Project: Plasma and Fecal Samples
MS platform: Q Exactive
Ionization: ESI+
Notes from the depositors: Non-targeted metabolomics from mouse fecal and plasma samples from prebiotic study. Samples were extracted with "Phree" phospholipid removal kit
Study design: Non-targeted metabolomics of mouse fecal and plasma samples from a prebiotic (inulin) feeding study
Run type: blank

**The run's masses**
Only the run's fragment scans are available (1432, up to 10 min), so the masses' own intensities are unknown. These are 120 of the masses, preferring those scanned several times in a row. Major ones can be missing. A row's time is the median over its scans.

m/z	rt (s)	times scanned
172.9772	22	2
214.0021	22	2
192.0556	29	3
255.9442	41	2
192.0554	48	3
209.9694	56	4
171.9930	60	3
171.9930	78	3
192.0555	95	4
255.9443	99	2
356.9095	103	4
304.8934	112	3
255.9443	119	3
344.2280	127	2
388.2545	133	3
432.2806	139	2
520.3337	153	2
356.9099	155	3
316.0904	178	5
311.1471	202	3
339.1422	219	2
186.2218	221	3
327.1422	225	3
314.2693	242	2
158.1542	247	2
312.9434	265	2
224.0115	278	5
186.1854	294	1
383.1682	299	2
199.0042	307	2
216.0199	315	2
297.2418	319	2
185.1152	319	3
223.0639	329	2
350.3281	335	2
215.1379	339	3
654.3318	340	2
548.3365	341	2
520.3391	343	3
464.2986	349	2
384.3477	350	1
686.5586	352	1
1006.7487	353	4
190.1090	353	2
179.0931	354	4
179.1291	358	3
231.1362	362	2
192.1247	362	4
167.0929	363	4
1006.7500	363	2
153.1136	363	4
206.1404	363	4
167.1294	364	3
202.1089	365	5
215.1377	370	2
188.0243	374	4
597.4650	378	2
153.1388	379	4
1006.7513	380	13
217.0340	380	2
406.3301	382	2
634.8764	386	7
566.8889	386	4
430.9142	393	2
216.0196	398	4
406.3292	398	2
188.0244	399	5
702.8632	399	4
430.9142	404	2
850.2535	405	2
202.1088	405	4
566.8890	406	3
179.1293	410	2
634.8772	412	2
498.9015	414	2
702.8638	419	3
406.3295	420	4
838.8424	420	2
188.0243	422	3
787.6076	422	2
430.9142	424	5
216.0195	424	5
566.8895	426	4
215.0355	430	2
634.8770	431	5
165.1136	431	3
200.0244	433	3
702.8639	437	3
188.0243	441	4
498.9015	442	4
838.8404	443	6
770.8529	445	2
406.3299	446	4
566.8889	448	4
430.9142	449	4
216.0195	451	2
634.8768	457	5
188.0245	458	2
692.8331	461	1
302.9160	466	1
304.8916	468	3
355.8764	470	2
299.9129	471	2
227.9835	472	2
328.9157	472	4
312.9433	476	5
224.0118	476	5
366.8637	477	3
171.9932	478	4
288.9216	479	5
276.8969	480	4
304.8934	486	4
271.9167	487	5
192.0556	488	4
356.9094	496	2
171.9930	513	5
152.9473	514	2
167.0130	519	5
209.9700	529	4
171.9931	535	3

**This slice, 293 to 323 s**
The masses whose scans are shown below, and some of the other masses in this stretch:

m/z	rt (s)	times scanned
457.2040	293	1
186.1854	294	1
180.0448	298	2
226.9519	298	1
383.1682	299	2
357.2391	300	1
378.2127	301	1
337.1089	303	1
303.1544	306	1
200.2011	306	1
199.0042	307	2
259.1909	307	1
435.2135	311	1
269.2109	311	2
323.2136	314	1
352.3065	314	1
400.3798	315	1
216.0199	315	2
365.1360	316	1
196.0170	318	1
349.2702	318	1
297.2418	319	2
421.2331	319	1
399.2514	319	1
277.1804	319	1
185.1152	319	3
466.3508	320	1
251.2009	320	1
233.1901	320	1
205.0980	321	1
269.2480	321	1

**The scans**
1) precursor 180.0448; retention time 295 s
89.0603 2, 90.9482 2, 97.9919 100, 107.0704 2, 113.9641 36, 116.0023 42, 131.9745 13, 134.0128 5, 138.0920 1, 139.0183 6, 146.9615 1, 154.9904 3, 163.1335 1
Likely calcium adduct ion: CaC6H10N3O+. Confidence 0.79.

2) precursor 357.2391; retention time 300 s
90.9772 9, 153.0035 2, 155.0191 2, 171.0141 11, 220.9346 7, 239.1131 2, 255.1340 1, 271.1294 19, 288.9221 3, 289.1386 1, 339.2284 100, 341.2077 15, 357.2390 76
Precursor loses H2O to 339.2284. Candidate ion formulas, none certain: C18H33N2O5+, score 0.92. If right, neutral C18H32N2O5, [M+H]+. If C18H33N2O5+: fragments: 341.2077 C17H29N2O5+, 339.2284 C18H31N2O4+, 271.1294 C12H19N2O5+. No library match.

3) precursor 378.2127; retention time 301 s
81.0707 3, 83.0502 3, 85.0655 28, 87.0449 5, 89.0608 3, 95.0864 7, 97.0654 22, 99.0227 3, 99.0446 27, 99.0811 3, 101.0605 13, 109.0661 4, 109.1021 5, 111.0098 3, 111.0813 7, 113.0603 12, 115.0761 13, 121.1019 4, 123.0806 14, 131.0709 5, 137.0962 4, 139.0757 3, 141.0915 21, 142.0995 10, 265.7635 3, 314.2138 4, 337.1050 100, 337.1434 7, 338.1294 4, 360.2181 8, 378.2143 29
Ion formula probably C17H32NO8+. Confidence 0.54.
Peak assignments: 85.0655 = C5H9O+; 87.0449 = C4H7O2+; 95.0864 = C7H11+; 97.0654 = C6H9O+; 99.0446 = C5H7O2+; 101.0605 = C5H9O2+; 109.1021 = C8H13+; 111.0813 = C7H11O+; 113.0603 = C6H9O2+; 115.0761 = C6H11O2+; 123.0806 = C8H11O+; 131.0709 = C6H11O3+; 141.0915 = C8H13O2+; 378.2143 = C17H32NO8+ (precursor)
Structure candidates for C17H28O8 [M+NH4]+, most likely first: C(OCC(COCC1CO1)(COCC1CO1)COCC1CO1)C1CO1: 0.23; none of these: 0.77

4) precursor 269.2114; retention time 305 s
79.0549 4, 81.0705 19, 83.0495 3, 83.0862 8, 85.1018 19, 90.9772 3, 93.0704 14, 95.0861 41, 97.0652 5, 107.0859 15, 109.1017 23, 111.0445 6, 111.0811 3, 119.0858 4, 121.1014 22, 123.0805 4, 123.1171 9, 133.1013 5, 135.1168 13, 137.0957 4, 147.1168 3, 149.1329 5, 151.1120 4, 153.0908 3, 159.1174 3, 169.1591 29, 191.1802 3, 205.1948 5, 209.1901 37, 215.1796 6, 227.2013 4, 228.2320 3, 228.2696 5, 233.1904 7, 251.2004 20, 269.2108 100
Ion formula C16H29O3+; adduct and structure open. Confidence 1.00.
Peak assignments: 79.0549 = C6H7+; 81.0705 = C6H9+; 83.0495 = C5H7O+; 83.0862 = C6H11+; 85.1018 = C6H13+; 93.0704 = C7H9+; 95.0861 = C7H11+; 97.0652 = C6H9O+; 107.0859 = C8H11+; 109.1017 = C8H13+; 111.0445 = C6H7O2+; 111.0811 = C7H11O+; 119.0858 = C9H11+; 121.1014 = C9H13+; 123.0805 = C8H11O+; 123.1171 = C9H15+; 133.1013 = C10H13+; 135.1168 = C10H15+; 137.0957 = C9H13O+; 147.1168 = C11H15+; 149.1329 = C11H17+; 151.1120 = C10H15O+; 153.0908 = C9H13O2+; 169.1591 = C11H21O+; 191.1802 = C14H23+ (loss of C2H6O3); 209.1901 = C14H25O+ (loss of C2H4O2); 215.1796 = C16H23+ (loss of 3 H2O); 227.2013 = C14H27O2+ (loss of C2H2O); 233.1904 = C16H25O+ (loss of 2 H2O); 251.2004 = C16H27O2+ (loss of H2O); 269.2108 = C16H29O3+ (precursor)

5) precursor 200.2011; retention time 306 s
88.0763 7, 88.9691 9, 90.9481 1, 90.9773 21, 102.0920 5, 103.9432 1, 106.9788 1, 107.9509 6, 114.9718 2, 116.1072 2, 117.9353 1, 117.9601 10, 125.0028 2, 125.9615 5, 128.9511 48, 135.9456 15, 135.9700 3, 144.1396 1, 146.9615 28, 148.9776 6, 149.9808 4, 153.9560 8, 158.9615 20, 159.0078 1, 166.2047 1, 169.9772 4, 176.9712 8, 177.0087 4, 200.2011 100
Ion formula probably C12H26NO+. Much of the strong signal is not assigned to this ion.

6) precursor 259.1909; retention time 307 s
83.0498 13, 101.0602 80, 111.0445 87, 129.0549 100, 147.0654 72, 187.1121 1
[M+H]+ of C14H26O4; probably Mono(2-ethylhexyl) adipate, CCCCC(CC)COC(=O)CCCCC(=O)O or a near isomer. Confidence 0.82. Class: Fatty Acyls.
Peak assignments: 83.0498 = C5H7O+; 101.0602 = C5H9O2+; 111.0445 = C6H7O2+; 129.0549 = C6H9O3+; 147.0654 = C6H11O4+
Structure candidates for C14H26O4 [M+H]+, most likely first: Mono(2-ethylhexyl) adipate, CCCCC(CC)COC(=O)CCCCC(=O)O: 0.40; Diisobutyl adipate, CC(C)COC(=O)CCCCC(=O)OCC(C)C: 0.04; none of these: 0.56

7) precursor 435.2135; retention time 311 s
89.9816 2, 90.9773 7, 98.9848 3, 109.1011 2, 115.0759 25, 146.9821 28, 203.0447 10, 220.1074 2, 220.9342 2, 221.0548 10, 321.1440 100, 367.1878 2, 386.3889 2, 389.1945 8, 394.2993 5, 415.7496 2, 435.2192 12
Likely formula C18H37O8P ([M+Na]+, ion C18H37NaO8P+). Confidence 0.97. Class: Organic phosphoric acids and derivatives.
Peak assignments: 115.0759 = C6H11O2+; 146.9821 = C2H5NaO4P+; 203.0447 = C6H13NaO4P+; 221.0548 = C6H15NaO5P+; 321.1440 = C12H27NaO6P+
Structure candidates for C18H37O8P [M+Na]+, most likely first: bis(2-butoxyethyl) 2-(4-oxobutoxy)ethyl phosphate, CCCCOCCOP(=O)(OCCOCCCC)OCCOCCCC=O: 0.11; CCCCOCCOP(=O)(OCCOCCCC)OCCOC(=O)CCC (in silico): 0.08; CCCCOCCOP(=O)(OCCOCCCC)OCCOC(=O)C(C)C (in silico): 0.03; none of these: 0.78

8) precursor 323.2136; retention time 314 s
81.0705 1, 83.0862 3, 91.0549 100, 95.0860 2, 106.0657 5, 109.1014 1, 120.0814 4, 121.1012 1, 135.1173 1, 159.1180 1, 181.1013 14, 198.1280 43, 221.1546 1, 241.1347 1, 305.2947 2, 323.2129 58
Likely formula C21H26N2O ([M+H]+, ion C21H27N2O+). Confidence 0.99. Class: Benzene and substituted derivatives.
Peak assignments: 91.0549 = C7H7+; 106.0657 = C7H8N+; 120.0814 = C8H10N+; 181.1013 = C14H13+; 198.1280 = C14H16N+; 323.2129 = C21H27N2O+ (precursor)
Structure candidates for C21H26N2O [M+H]+, most likely first: 3-Cyclohexyl-1,1-dibenzylurea, O=C(NC1CCCCC1)N(Cc1ccccc1)Cc1ccccc1: 0.35; none of these: 0.65

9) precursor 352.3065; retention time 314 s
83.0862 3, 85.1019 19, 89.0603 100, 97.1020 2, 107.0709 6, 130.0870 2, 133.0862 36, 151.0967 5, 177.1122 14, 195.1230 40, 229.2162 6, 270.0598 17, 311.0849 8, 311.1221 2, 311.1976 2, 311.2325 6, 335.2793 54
Likely formula C18H38O5 ([M+NH4]+, ion C18H42NO5+). Confidence 0.98. Class: Organooxygen compounds.
Peak assignments: 85.1019 = C6H13+; 107.0709 = C4H11O3+; 151.0967 = C6H15O4+; 195.1230 = C8H19O5+; 335.2793 = C18H39O5+ (loss of NH3)
Structure candidates for C18H38O5 [M+NH4]+, most likely first: 2-[2-[2-(2-decoxyethoxy)ethoxy]ethoxy]ethanol, CCCCCCCCCCOCCOCCOCCOCCO: 0.37; 2-[2-[2-[2-(8-methylnonoxy)ethoxy]ethoxy]ethoxy]ethanol, CC(C)CCCCCCCOCCOCCOCCOCCO: 0.05; none of these: 0.58

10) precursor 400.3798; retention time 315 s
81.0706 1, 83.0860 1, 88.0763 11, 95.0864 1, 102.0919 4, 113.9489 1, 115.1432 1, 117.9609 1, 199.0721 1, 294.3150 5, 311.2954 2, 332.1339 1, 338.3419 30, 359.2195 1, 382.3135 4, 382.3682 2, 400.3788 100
Likely formula C24H49NO3 ([M+H]+, ion C24H50NO3+). Confidence 0.87.
Peak assignments: 83.0860 = C6H11+; 88.0763 = C4H10NO+; 95.0864 = C7H11+; 102.0919 = C5H12NO+; 311.2954 = C20H39O2+ (loss of C4H11NO); 338.3419 = C22H44NO+ (loss of C2H6O2); 382.3682 = C24H48NO2+ (loss of H2O); 400.3788 = C24H50NO3+ (precursor)
Structure candidates for C24H49NO3 [M+H]+, most likely first: CCCCCCCCC=CCCCCCCCCN(CCO)CCOCCO: 0.46; none of these: 0.54

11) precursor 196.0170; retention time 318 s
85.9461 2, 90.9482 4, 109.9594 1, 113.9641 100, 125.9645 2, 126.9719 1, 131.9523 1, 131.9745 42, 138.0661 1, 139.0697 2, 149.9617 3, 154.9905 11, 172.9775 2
Reads as inorganic or metal-containing ion. Confidence 0.80.

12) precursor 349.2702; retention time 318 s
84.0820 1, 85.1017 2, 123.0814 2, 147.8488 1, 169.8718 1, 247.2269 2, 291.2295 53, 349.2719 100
Candidate ion formulas, none certain: C17H37N2O5+, score 0.24. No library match.

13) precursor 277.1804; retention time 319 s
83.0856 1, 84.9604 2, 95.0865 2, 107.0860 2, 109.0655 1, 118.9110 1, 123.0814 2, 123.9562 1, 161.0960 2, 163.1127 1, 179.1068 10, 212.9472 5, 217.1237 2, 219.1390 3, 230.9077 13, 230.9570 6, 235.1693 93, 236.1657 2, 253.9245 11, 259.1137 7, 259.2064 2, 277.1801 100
Likely formula C17H24O3 ([M+H]+, ion C17H25O3+). Confidence 0.71.
Peak assignments: 179.1068 = C11H15O2+ (loss of C6H10O); 235.1693 = C15H23O2+ (loss of C2H2O); 277.1801 = C17H25O3+ (precursor)
Structure candidates for C17H24O3 [M+H]+, most likely first: (3,6-ditert-butyl-2-formylphenyl) acetate, CC(=O)Oc1c(C(C)(C)C)ccc(C(C)(C)C)c1C=O: 0.09; (2,6-ditert-butyl-4-formylphenyl) acetate, CC(=O)Oc1c(C(C)(C)C)cc(C=O)cc1C(C)(C)C: 0.04; CC(=O)OC=C1C=C(C(C)(C)C)C(=O)C(C(C)(C)C)=C1: 0.03; none of these: 0.84

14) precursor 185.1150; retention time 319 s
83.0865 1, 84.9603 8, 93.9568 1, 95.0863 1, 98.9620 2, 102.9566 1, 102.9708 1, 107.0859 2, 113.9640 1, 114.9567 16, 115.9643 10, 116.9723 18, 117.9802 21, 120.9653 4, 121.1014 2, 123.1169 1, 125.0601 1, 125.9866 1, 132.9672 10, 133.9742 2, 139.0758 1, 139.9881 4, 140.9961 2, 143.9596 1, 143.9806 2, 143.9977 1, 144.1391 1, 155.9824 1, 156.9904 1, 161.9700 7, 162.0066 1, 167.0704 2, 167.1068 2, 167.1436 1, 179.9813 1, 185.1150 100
Reads as inorganic or metal-containing ion. Confidence 0.80.

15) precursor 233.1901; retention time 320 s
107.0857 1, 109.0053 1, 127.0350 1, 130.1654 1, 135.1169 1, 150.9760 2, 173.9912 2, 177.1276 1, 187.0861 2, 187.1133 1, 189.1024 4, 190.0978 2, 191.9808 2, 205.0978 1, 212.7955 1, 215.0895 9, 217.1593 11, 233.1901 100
Likely formula C16H24O ([M+H]+, ion C16H25O+).

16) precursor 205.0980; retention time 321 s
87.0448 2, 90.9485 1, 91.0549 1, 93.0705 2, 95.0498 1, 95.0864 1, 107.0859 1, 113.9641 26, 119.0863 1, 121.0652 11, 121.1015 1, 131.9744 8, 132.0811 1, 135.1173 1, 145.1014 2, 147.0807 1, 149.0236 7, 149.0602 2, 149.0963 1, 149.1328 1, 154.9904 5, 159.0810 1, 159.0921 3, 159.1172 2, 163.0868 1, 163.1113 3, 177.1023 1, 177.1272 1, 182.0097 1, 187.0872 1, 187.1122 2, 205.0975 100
Precursor loses CH2O2 to 159.0921. No formula scored well. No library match.

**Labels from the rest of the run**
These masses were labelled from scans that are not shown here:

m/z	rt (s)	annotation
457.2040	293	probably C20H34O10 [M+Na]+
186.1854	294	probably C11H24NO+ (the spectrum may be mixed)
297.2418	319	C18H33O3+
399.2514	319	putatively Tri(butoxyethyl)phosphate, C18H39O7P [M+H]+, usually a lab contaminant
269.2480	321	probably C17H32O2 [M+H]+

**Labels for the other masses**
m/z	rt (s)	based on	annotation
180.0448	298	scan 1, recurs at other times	probably a calcium adduct ion (perhaps background, or a peak's tail)
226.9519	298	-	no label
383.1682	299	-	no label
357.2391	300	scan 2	no label
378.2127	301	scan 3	tentatively C17H32NO8+
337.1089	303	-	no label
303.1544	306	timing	probably [M+2Na-H]+ of the molecule that gives 259.1909 (likely Mono(2-ethylhexyl) adipate or an isomer), usually a lab contaminant
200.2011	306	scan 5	tentatively C12H26NO+ (the spectrum may be mixed)
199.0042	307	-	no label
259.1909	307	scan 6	likely Mono(2-ethylhexyl) adipate or an isomer, C14H26O4 [M+H]+, usually a lab contaminant
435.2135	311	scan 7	probably C18H37O8P [M+Na]+
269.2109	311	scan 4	C16H29O3+
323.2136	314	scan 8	probably C21H26N2O [M+H]+
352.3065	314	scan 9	probably C18H38O5 [M+NH4]+
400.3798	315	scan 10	probably C24H49NO3 [M+H]+
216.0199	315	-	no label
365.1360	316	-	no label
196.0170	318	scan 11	probably an inorganic or metal-containing ion
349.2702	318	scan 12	no label
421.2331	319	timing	probably [M+Na]+ of the molecule that gives 399.2514 (putatively Tri(butoxyethyl)phosphate), usually a lab contaminant
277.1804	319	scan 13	probably C17H24O3 [M+H]+
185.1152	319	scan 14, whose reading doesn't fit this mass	no label
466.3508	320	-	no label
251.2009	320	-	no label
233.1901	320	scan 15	probably C16H24O [M+H]+
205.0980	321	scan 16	no label

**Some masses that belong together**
- At 307 s, 2 masses probably come from one molecule, likely Mono(2-ethylhexyl) adipate or an isomer (C14H26O4), usually a lab contaminant: 259.1909 [M+H]+ and 303.1544 [M+2Na-H]+.
- At 319 s, 2 masses probably come from one molecule, putatively Tri(butoxyethyl)phosphate (C18H39O7P), usually a lab contaminant: 399.2514 [M+H]+ and 421.2331 [M+Na]+.